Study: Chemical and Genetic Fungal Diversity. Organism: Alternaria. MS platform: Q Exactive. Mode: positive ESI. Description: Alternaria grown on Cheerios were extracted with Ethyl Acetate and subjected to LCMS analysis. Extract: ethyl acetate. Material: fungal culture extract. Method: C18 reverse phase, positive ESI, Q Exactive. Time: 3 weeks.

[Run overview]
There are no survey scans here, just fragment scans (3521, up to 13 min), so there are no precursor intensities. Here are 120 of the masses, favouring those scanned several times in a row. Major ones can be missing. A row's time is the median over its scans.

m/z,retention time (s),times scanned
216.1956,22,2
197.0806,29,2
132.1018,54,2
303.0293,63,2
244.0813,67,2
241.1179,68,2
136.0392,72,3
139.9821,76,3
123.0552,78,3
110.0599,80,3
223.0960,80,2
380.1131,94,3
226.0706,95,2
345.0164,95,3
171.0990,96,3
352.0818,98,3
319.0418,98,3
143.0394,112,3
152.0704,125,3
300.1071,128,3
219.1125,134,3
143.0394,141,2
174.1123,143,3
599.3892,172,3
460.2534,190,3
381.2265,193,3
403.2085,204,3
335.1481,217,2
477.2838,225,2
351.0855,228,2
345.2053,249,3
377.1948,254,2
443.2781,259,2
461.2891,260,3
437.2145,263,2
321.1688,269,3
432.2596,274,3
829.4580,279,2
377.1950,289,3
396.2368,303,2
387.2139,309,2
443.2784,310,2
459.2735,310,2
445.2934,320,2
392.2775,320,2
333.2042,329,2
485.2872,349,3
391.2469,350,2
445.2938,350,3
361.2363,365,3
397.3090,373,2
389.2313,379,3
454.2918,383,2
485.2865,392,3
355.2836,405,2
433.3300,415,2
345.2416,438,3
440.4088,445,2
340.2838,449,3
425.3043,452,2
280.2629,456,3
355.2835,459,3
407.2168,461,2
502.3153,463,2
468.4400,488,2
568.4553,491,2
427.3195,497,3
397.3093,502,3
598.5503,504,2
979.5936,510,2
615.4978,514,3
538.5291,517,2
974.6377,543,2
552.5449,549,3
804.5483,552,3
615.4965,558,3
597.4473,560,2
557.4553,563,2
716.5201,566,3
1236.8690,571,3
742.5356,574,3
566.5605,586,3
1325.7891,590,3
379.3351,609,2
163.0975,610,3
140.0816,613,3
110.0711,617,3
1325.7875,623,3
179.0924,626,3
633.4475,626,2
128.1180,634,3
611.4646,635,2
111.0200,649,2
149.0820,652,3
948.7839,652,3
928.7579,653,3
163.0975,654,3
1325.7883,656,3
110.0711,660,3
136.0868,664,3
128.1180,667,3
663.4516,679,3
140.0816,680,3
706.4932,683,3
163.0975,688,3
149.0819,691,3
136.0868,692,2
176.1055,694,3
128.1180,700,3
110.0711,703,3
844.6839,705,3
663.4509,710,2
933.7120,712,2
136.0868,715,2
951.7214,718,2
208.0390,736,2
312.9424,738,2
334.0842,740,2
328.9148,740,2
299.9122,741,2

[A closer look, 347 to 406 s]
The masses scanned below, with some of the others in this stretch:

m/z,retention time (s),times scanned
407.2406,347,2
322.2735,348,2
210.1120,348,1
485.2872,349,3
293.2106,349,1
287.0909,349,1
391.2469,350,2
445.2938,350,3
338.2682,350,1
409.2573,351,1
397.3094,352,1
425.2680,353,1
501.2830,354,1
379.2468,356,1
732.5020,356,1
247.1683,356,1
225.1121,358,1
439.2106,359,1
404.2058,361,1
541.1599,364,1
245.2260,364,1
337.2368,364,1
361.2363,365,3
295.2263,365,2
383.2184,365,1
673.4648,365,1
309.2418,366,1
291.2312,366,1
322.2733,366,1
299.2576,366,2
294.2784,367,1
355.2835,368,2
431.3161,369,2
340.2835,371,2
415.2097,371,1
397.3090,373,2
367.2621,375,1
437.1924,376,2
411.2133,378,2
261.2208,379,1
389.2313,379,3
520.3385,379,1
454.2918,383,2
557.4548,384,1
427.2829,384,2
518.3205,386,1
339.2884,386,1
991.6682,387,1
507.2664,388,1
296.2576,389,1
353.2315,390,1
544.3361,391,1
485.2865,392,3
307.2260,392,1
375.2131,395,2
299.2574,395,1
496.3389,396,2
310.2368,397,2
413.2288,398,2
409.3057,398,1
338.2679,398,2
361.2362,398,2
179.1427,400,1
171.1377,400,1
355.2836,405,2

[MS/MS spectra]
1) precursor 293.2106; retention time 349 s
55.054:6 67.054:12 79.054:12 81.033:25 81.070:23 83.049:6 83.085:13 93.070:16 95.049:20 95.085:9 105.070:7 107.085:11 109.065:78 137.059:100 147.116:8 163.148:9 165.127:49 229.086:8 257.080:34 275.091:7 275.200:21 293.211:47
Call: Composition C18H29O3+; not identified further.
Peak assignments:
- 293.211 precursor
- 275.200 C18H27O2+ loss of H2O
- 165.127 C11H17O+ loss of C7H12O2
- 163.148 C12H19+ loss of C6H10O3
- 147.116 C11H15+ loss of C7H14O3
- 137.059 C8H9O2+ loss of C10H20O
- 109.065 C7H9O+ loss of C11H20O2
- 107.085 C8H11+ loss of C10H18O3
- 105.070 C8H9+ loss of C10H20O3
- 95.085 C7H11+ loss of C11H18O3
- 95.049 C6H7O+ loss of C12H22O2
- 93.070 C7H9+
- 83.085 C6H11+
- 83.049 C5H7O+
- 81.070 C6H9+
- 81.033 C5H5O+
- 79.054 C6H7+
- 67.054 C5H7+
- 55.054 C4H7+

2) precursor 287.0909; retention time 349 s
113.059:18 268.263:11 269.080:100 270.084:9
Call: Ion C16H15O5+, likely [M+H]+ of C16H14O5; structure open.
Peak assignments:
- 269.080 C16H13O4+ loss of H2O
- 113.059 C6H9O2+ loss of C10H6O3

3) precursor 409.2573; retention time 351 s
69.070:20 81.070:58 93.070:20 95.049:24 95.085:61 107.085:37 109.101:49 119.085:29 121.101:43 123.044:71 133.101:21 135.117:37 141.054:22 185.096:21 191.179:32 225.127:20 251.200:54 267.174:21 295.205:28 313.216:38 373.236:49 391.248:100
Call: Composition C23H37O6+; not identified further.
Peak assignments:
- 391.248 C23H35O5+ loss of H2O
- 373.236 C23H33O4+ loss of 2 H2O
- 313.216 C21H29O2+
- 295.205 C21H27O+
- 251.200 C16H27O2+ loss of C7H10O4
- 191.179 C14H23+
- 185.096 C13H13O+
- 141.054 C7H9O3+
- 135.117 C10H15+
- 133.101 C10H13+
- 123.044 C7H7O2+
- 119.085 C9H11+
- 109.101 C8H13+
- 107.085 C8H11+
- 95.085 C7H11+
- 95.049 C6H7O+
- 93.070 C7H9+
- 81.070 C6H9+
- 69.070 C5H9+

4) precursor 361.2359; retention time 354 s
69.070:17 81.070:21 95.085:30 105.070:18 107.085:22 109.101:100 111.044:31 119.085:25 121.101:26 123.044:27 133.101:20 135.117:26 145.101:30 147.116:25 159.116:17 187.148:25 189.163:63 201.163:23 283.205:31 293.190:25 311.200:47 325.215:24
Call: Composition C22H33O4+; not identified further.
Peak assignments:
- 325.215 C22H29O2+ loss of 2 H2O
- 311.200 C21H27O2+
- 293.190 C21H25O+
- 283.205 C20H27O+ loss of C2H6O3
- 201.163 C15H21+ loss of C7H12O4
- 189.163 C14H21+ loss of C8H12O4
- 187.148 C14H19+ loss of C8H14O4
- 159.116 C12H15+
- 147.116 C11H15+
- 145.101 C11H13+
- 135.117 C10H15+
- 133.101 C10H13+
- 123.044 C7H7O2+
- 119.085 C9H11+
- 111.044 C6H7O2+
- 109.101 C8H13+
- 107.085 C8H11+
- 105.070 C8H9+
- 95.085 C7H11+
- 81.070 C6H9+
- 69.070 C5H9+

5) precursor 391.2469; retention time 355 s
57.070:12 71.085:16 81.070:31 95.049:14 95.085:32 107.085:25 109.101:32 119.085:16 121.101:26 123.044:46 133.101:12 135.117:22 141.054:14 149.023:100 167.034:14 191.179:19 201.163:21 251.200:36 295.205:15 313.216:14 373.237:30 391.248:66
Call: Composition C23H35O5+; not identified further.
Peak assignments:
- 391.248 precursor
- 373.237 C23H33O4+ loss of H2O
- 313.216 C21H29O2+ loss of C2H6O3
- 295.205 C21H27O+
- 251.200 C16H27O2+ loss of C7H8O3
- 201.163 C15H21+ loss of C8H14O5
- 191.179 C14H23+
- 167.034 C8H7O4+
- 149.023 C8H5O3+
- 141.054 C7H9O3+
- 135.117 C10H15+
- 133.101 C10H13+
- 123.044 C7H7O2+
- 119.085 C9H11+
- 109.101 C8H13+
- 107.085 C8H11+
- 95.085 C7H11+
- 95.049 C6H7O+
- 81.070 C6H9+
- 71.085 C5H11+
- 57.070 C4H9+

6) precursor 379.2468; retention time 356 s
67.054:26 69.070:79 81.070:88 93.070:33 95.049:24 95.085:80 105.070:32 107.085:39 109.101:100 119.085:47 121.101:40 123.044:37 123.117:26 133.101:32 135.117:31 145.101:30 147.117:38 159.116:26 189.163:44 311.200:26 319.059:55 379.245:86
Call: Composition C22H35O5+; not identified further.
Peak assignments:
- 379.245 precursor
- 311.200 C21H27O2+
- 189.163 C14H21+ loss of C8H14O5
- 159.116 C12H15+
- 147.117 C11H15+
- 145.101 C11H13+
- 135.117 C10H15+
- 133.101 C10H13+
- 123.117 C9H15+
- 123.044 C7H7O2+
- 119.085 C9H11+
- 109.101 C8H13+
- 107.085 C8H11+
- 105.070 C8H9+
- 95.085 C7H11+
- 95.049 C6H7O+
- 93.070 C7H9+
- 81.070 C6H9+
- 69.070 C5H9+
- 67.054 C5H7+

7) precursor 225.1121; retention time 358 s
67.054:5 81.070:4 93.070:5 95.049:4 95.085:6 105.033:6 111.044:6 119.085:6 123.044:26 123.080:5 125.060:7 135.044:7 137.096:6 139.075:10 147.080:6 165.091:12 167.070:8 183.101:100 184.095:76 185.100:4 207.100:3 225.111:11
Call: Ion C12H17O4+, likely [M+H]+ of C12H16O4; structure open.
Peak assignments:
- 225.111 precursor
- 183.101 C10H15O3+ loss of C2H2O
- 167.070 C9H11O3+ loss of C3H6O
- 165.091 C10H13O2+ loss of C2H4O2
- 147.080 C10H11O+ loss of C2H6O3
- 139.075 C8H11O2+ loss of C4H6O2
- 137.096 C9H13O+ loss of C3H4O3
- 135.044 C8H7O2+ loss of C4H10O2
- 125.060 C7H9O2+ loss of C5H8O2
- 123.080 C8H11O+ loss of C4H6O3
- 123.044 C7H7O2+ loss of C5H10O2
- 119.085 C9H11+ loss of C3H6O4
- 111.044 C6H7O2+ loss of C6H10O2
- 105.033 C7H5O+ loss of C5H12O3
- 95.085 C7H11+ loss of C5H6O4
- 95.049 C6H7O+ loss of C6H10O3
- 93.070 C7H9+ loss of C5H8O4
- 81.070 C6H9+ loss of C6H8O4
- 67.054 C5H7+ loss of C7H10O4

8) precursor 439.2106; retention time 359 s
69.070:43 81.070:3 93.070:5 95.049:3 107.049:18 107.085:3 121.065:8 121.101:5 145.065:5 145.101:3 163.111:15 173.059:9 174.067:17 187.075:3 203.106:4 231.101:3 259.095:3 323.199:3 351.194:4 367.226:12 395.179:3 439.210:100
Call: Composition C26H31O6+; not identified further.
Peak assignments:
- 439.210 precursor
- 367.226 C24H31O3+ loss of C2O3
- 351.194 C23H27O3+ loss of C3H4O3
- 323.199 C22H27O2+ loss of C4H4O4
- 231.101 C14H15O3+
- 203.106 C13H15O2+
- 187.075 C12H11O2+
- 174.067 C11H10O2+•
- 173.059 C11H9O2+
- 163.111 C11H15O+
- 145.101 C11H13+
- 145.065 C10H9O+
- 121.065 C8H9O+
- 107.085 C8H11+
- 107.049 C7H7O+
- 95.049 C6H7O+
- 93.070 C7H9+
- 81.070 C6H9+
- 69.070 C5H9+

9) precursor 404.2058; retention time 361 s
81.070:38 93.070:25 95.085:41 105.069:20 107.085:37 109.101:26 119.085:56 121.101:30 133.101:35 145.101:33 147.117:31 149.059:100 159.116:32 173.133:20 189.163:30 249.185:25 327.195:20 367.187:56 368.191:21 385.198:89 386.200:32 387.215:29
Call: Composition C22H30NO6+; not identified further.
Peak assignments:
- 327.195 C21H27O3+ loss of CH3NO3
- 249.185 C16H25O2+ loss of C6H5NO4
- 189.163 C14H21+
- 173.133 C13H17+
- 159.116 C12H15+
- 149.059 C9H9O2+
- 147.117 C11H15+
- 145.101 C11H13+
- 133.101 C10H13+
- 119.085 C9H11+
- 109.101 C8H13+
- 107.085 C8H11+
- 105.069 C8H9+
- 95.085 C7H11+
- 93.070 C7H9+
- 81.070 C6H9+

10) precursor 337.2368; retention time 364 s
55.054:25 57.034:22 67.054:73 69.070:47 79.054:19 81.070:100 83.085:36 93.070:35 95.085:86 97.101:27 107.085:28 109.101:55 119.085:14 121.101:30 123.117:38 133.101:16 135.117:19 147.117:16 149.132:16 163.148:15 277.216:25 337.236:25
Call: Composition C20H33O4+; not identified further. Another ion of the same compound would help confirm this.
Peak assignments:
- 337.236 precursor
- 277.216 C18H29O2+ loss of C2H4O2
- 163.148 C12H19+ loss of C8H14O4
- 149.132 C11H17+ loss of C9H16O4
- 147.117 C11H15+ loss of C9H18O4
- 135.117 C10H15+
- 133.101 C10H13+
- 123.117 C9H15+
- 119.085 C9H11+
- 109.101 C8H13+
- 107.085 C8H11+
- 97.101 C7H13+
- 95.085 C7H11+
- 93.070 C7H9+
- 83.085 C6H11+
- 81.070 C6H9+
- 79.054 C6H7+
- 69.070 C5H9+
- 67.054 C5H7+
- 57.034 C3H5O+
- 55.054 C4H7+

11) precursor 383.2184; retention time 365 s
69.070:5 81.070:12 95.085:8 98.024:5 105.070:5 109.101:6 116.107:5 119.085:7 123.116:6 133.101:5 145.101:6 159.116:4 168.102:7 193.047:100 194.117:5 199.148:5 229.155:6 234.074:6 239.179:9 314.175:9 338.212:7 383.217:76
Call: Ion C22H32NaO4+, likely [M+Na]+ of C22H32O4; structure open.
Peak assignments:
- 383.217 precursor
- 239.179 C18H23+ loss of C4H9NaO4
- 229.155 C14H22NaO+ loss of C8H10O3
- 199.148 C15H19+ loss of C7H13NaO4
- 193.047 C8H10NaO4+ loss of C14H22
- 159.116 C12H15+
- 145.101 C11H13+
- 133.101 C10H13+
- 123.116 C9H15+
- 119.085 C9H11+
- 109.101 C8H13+
- 105.070 C8H9+
- 95.085 C7H11+
- 81.070 C6H9+
- 69.070 C5H9+

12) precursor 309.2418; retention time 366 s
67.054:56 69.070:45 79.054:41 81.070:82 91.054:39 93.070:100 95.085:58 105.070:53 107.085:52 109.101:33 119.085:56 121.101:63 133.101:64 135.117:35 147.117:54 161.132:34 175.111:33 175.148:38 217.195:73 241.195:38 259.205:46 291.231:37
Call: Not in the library, but it fragments like FA 20:3 offset by +1.9793 = +O -CH2. Formula C19H32O3, [M+H]+. Treat the relationship as a lead only.
Peak assignments:
- 291.231 C19H31O2+ loss of H2O
- 175.148 C13H19+ loss of C6H14O3
- 147.117 C11H15+ loss of C8H18O3
- 135.117 C10H15+ loss of C9H18O3
- 133.101 C10H13+ loss of C9H20O3
- 119.085 C9H11+ loss of C10H22O3
- 109.101 C8H13+
- 107.085 C8H11+
- 105.070 C8H9+
- 95.085 C7H11+
- 93.070 C7H9+
- 91.054 C7H7+
- 81.070 C6H9+
- 79.054 C6H7+
- 69.070 C5H9+
- 67.054 C5H7+

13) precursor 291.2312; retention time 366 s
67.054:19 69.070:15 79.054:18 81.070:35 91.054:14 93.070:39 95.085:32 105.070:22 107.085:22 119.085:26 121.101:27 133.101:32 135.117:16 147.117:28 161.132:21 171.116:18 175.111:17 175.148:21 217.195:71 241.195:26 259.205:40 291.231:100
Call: Appears at about the same time as scan 12, and the two masses fit one molecule, C19H32O3, as [M+H]+ there and [M+H-H2O]+ here. So this ion is probably C19H31O2+.
Peak assignments:
- 291.231 precursor
- 259.205 C18H27O+ loss of CH4O
- 241.195 C18H25+
- 217.195 C16H25+ loss of C3H6O2
- 175.148 C13H19+ loss of C6H12O2
- 175.111 C12H15O+ loss of C7H16O
- 161.132 C12H17+ loss of C7H14O2
- 147.117 C11H15+ loss of C8H16O2
- 135.117 C10H15+ loss of C9H16O2
- 133.101 C10H13+ loss of C9H18O2
- 119.085 C9H11+ loss of C10H20O2
- 107.085 C8H11+ loss of C11H20O2
- 105.070 C8H9+ loss of C11H22O2
- 95.085 C7H11+ loss of C12H20O2
- 93.070 C7H9+ loss of C12H22O2
- 91.054 C7H7+
- 81.070 C6H9+
- 79.054 C6H7+
- 69.070 C5H9+
- 67.054 C5H7+

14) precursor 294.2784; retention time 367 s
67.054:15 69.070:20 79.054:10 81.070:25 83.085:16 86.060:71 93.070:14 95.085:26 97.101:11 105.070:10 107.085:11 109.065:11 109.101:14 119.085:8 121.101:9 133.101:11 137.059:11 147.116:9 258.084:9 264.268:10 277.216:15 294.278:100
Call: Composition C19H36NO+; not identified further.
Peak assignments:
- 294.278 precursor
- 264.268 C18H34N+ loss of CH2O
- 147.116 C11H15+
- 133.101 C10H13+
- 119.085 C9H11+
- 109.101 C8H13+ loss of C11H23NO
- 109.065 C7H9O+ loss of C12H27N
- 107.085 C8H11+ loss of C11H25NO
- 105.070 C8H9+
- 97.101 C7H13+ loss of C12H23NO
- 95.085 C7H11+ loss of C12H25NO
- 93.070 C7H9+
- 86.060 C4H8NO+
- 83.085 C6H11+
- 81.070 C6H9+
- 79.054 C6H7+
- 69.070 C5H9+
- 67.054 C5H7+

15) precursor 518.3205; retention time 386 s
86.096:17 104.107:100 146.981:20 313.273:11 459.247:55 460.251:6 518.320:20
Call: LPC 16:0, C24H50NO7P, [M+Na]+ (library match).
Peak assignments:
- 518.320 precursor
- 459.247 C21H41NaO7P+ loss of C3H9N
- 313.273 C19H37O3+
- 146.981 C2H5NaO4P+
- 104.107 C5H14NO+
- 86.096 C5H12N+

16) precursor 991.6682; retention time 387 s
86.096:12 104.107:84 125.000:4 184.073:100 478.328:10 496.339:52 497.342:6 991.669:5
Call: Elutes with scan 15, and together they fit one molecule, C24H50NO7P, as [M+Na]+ there and [2M+H]+ here. So this ion is probably C48H101N2O14P2+.
Peak assignments:
- 991.669 precursor
- 496.339 C24H51NO7P+
- 478.328 C24H49NO6P+
- 184.073 C5H15NO4P+
- 104.107 C5H14NO+
- 86.096 C5H12N+

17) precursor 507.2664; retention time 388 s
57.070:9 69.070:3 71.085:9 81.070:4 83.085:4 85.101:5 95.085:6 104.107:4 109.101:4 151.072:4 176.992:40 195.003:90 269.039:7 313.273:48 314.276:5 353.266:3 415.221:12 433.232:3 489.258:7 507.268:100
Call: [M+Na]+ of LPG 16:0, C22H45O9P.
Peak assignments:
- 507.268 precursor
- 489.258 C22H43NaO8P+ loss of H2O
- 415.221 C19H37NaO6P+ loss of C3H8O3
- 313.273 C19H37O3+ loss of C3H8NaO6P
- 269.039 C6H15NaO8P+
- 195.003 C3H9NaO6P+
- 176.992 C3H7NaO5P+
- 151.072 C7H12NaO2+
- 95.085 C7H11+
- 85.101 C6H13+
- 81.070 C6H9+
- 71.085 C5H11+
- 57.070 C4H9+

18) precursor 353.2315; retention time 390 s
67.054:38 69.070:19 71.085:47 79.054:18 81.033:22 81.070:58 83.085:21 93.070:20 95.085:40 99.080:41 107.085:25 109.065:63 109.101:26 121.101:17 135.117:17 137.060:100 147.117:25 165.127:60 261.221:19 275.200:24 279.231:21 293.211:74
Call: Best ion formula, uncertain: C20H33O5+.
Peak assignments:
- 293.211 C18H29O3+ loss of C2H4O2
- 279.231 C18H31O2+ loss of C2H2O3
- 275.200 C18H27O2+ loss of C2H6O3
- 261.221 C18H29O+ loss of C2H4O4
- 165.127 C11H17O+ loss of C9H16O4
- 147.117 C11H15+
- 137.060 C8H9O2+
- 135.117 C10H15+
- 109.101 C8H13+
- 109.065 C7H9O+
- 107.085 C8H11+
- 99.080 C6H11O+
- 95.085 C7H11+
- 93.070 C7H9+
- 83.085 C6H11+
- 81.070 C6H9+
- 81.033 C5H5O+
- 79.054 C6H7+
- 71.085 C5H11+
- 69.070 C5H9+
- 67.054 C5H7+

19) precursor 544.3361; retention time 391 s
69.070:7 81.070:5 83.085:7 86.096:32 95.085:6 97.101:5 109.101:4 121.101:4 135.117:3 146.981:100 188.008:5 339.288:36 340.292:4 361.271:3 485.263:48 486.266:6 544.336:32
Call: [M+Na]+ of LPC 18:1, C26H52NO7P.
Peak assignments:
- 544.336 precursor
- 485.263 C23H43NaO7P+ loss of C3H9N
- 339.288 C21H39O3+
- 188.008 C4H8NNaO4P+
- 146.981 C2H5NaO4P+
- 97.101 C7H13+
- 95.085 C7H11+
- 86.096 C5H12N+
- 83.085 C6H11+
- 81.070 C6H9+
- 69.070 C5H9+

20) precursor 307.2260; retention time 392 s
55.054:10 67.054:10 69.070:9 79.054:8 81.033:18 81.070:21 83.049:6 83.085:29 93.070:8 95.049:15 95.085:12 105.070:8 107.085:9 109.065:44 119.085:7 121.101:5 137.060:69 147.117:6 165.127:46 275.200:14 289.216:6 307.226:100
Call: Composition C19H31O3+; not identified further.
Peak assignments:
- 307.226 precursor
- 289.216 C19H29O2+ loss of H2O
- 275.200 C18H27O2+ loss of CH4O
- 165.127 C11H17O+ loss of C8H14O2
- 147.117 C11H15+ loss of C8H16O3
- 137.060 C8H9O2+ loss of C11H22O
- 119.085 C9H11+ loss of C10H20O3
- 109.065 C7H9O+ loss of C12H22O2
- 107.085 C8H11+
- 105.070 C8H9+
- 95.085 C7H11+
- 95.049 C6H7O+
- 93.070 C7H9+
- 83.085 C6H11+
- 83.049 C5H7O+
- 81.070 C6H9+
- 81.033 C5H5O+
- 79.054 C6H7+
- 69.070 C5H9+
- 67.054 C5H7+
- 55.054 C4H7+

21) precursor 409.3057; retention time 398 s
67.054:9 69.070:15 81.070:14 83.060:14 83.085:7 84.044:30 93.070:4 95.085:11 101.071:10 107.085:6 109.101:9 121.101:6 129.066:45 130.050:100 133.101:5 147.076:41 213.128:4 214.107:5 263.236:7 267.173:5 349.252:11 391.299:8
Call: Lipid FA 18:2 amide of glutamine (C23H40N2O4, [M+H]+), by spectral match. The chain is known only by its carbons and double bonds.
Peak assignments:
- 263.236 C18H31O+ loss of C5H10N2O3
- 147.076 C5H11N2O3+
- 133.101 C10H13+
- 130.050 C5H8NO3+
- 129.066 C5H9N2O2+
- 109.101 C8H13+
- 107.085 C8H11+
- 101.071 C4H9N2O+
- 95.085 C7H11+
- 93.070 C7H9+
- 84.044 C4H6NO+
- 83.085 C6H11+
- 83.060 C4H7N2+
- 81.070 C6H9+
- 69.070 C5H9+
- 67.054 C5H7+

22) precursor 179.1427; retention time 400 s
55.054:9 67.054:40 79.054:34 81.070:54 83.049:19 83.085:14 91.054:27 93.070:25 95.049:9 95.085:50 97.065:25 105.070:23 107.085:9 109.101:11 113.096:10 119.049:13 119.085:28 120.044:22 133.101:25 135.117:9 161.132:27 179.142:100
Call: Composition C12H19O+; not identified further.
Peak assignments:
- 179.142 precursor
- 161.132 C12H17+ loss of H2O
- 135.117 C10H15+ loss of C2H4O
- 133.101 C10H13+ loss of C2H6O
- 119.085 C9H11+ loss of C3H8O
- 113.096 C7H13O+ loss of C5H6
- 109.101 C8H13+ loss of C4H6O
- 107.085 C8H11+ loss of C4H8O
- 105.070 C8H9+ loss of C4H10O
- 97.065 C6H9O+ loss of C6H10
- 95.085 C7H11+ loss of C5H8O
- 95.049 C6H7O+ loss of C6H12
- 93.070 C7H9+ loss of C5H10O
- 91.054 C7H7+ loss of C5H12O
- 83.085 C6H11+ loss of C6H8O
- 83.049 C5H7O+ loss of C7H12
- 81.070 C6H9+ loss of C6H10O
- 79.054 C6H7+ loss of C6H12O
- 67.054 C5H7+ loss of C7H12O
- 55.054 C4H7+ loss of C8H12O

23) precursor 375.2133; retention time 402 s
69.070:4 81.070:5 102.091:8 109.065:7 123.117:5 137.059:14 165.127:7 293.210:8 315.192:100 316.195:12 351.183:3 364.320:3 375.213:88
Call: Ion C20H32NaO5+, likely [M+Na]+ of C20H32O5; structure open.
Peak assignments:
- 375.213 precursor
- 315.192 C18H28NaO3+ loss of C2H4O2
- 293.210 C18H29O3+ loss of C2H3NaO2
- 165.127 C11H17O+
- 137.059 C8H9O2+
- 123.117 C9H15+
- 109.065 C7H9O+
- 81.070 C6H9+
Chance of each structure for C20H32O5 [M+Na]+:
- CC(=O)OC1C(O)C2C(C)(C)CCCC2(C)C2C(=O)CC(C)OC12C 0.10
- 4-O-acetyl hygrophorone C12, CCCCCCCCCCCCC(=O)C1(O)C(=O)C=CC1OC(C)=O 0.05
- not listed 0.85

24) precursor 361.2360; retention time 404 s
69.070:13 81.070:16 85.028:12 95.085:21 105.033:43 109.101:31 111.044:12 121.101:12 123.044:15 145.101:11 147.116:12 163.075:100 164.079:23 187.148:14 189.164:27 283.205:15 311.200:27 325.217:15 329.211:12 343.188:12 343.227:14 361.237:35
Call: Composition C22H33O4+; not identified further.
Peak assignments:
- 361.237 precursor
- 343.227 C22H31O3+ loss of H2O
- 329.211 C21H29O3+ loss of CH4O
- 325.217 C22H29O2+ loss of 2 H2O
- 311.200 C21H27O2+
- 283.205 C20H27O+ loss of C2H6O3
- 189.164 C14H21+ loss of C8H12O4
- 187.148 C14H19+ loss of C8H14O4
- 163.075 C10H11O2+ loss of C12H22O2
- 147.116 C11H15+
- 145.101 C11H13+
- 123.044 C7H7O2+
- 111.044 C6H7O2+
- 109.101 C8H13+
- 105.033 C7H5O+
- 95.085 C7H11+
- 85.028 C4H5O2+
- 81.070 C6H9+
- 69.070 C5H9+

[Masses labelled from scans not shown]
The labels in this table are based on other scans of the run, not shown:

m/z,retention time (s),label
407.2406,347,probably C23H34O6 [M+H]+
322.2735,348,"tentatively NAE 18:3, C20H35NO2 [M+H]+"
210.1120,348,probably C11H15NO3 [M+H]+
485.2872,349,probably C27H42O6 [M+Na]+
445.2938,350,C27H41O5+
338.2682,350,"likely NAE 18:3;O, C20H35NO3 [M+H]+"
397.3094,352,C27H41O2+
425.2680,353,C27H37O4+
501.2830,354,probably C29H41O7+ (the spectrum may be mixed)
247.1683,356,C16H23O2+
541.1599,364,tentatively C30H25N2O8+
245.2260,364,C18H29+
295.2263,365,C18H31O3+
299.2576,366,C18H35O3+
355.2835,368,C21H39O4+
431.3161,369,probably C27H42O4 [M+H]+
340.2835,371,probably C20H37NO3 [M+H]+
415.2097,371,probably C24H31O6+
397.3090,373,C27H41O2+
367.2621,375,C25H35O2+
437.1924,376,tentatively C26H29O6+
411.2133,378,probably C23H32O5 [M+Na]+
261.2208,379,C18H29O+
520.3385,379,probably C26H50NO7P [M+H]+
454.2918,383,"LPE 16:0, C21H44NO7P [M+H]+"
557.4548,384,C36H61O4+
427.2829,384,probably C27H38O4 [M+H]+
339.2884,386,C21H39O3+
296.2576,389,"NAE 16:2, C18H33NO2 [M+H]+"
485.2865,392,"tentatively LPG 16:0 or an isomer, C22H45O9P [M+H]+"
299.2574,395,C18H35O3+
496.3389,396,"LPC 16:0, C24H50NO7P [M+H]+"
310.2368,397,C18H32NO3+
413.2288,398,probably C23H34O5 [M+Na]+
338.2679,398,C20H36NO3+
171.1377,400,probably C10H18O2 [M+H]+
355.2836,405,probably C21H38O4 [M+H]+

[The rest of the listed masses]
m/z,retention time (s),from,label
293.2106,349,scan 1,C18H29O3+
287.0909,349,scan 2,probably C16H14O5 [M+H]+
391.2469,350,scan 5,C23H35O5+
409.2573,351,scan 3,C23H37O6+
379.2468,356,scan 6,C22H35O5+
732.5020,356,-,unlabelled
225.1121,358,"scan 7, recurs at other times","probably C12H16O4 [M+H]+ (perhaps background, or a peak's tail)"
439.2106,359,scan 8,C26H31O6+
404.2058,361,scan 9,C22H30NO6+
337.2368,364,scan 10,probably C20H33O4+
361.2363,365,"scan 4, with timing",probably [M+H]+ of the molecule that gives 383.2184 (C22H32O4)
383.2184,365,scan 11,probably C22H32O4 [M+Na]+
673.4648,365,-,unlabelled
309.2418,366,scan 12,probably C19H32O3 [M+H]+
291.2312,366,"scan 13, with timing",probably [M+H-H2O]+ of the molecule that gives 309.2418 (C19H32O3)
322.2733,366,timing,probably [M+H-H2O]+ of the molecule that gives 340.2835 (C20H37NO3)
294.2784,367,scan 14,C19H36NO+
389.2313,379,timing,probably [M+H]+ of the molecule that gives 411.2133 (C23H32O5)
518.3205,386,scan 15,"putatively LPC 16:0, C24H50NO7P [M+Na]+"
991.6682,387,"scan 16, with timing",probably [2M+H]+ of the molecule that gives 518.3205 (putatively LPC 16:0)
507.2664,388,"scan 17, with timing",probably [M+Na]+ of the molecule that gives 485.2865 (tentatively LPG 16:0 or an isomer)
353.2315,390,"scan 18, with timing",probably [M+H]+ of the molecule that gives 375.2131 (C20H32O5)
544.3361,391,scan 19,"LPC 18:1, C26H52NO7P [M+Na]+"
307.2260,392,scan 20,C19H31O3+
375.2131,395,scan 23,probably C20H32O5 [M+Na]+
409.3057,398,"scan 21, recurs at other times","putatively FA 18:2 amide of glutamine, C23H40N2O4 [M+H]+ (perhaps background, or a peak's tail)"
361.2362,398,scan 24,C22H33O4+
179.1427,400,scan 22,C12H19O+

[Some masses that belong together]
- At 365 s, 2 masses probably come from one molecule, C22H32O4: 383.2184 [M+Na]+ and 361.2363 [M+H]+.
- At 366 s, 2 masses probably come from one molecule, C19H32O3: 309.2418 [M+H]+ and 291.2312 [M+H-H2O]+.
- At 371 s, 2 masses probably come from one molecule, C20H37NO3: 340.2835 [M+H]+ and 322.2733 [M+H-H2O]+.
- At 378 s, 2 masses probably come from one molecule, C23H32O5: 411.2133 [M+Na]+ and 389.2313 [M+H]+.
- At 386 s, 2 masses probably come from one molecule, putatively LPC 16:0 (C24H50NO7P): 518.3205 [M+Na]+ and 991.6682 [2M+H]+.
- At 392 s, 2 masses probably come from one molecule, tentatively LPG 16:0 or an isomer (C22H45O9P): 485.2865 [M+H]+ and 507.2664 [M+Na]+.
- At 395 s, 2 masses probably come from one molecule, C20H32O5: 375.2131 [M+Na]+ and 353.2315 [M+H]+.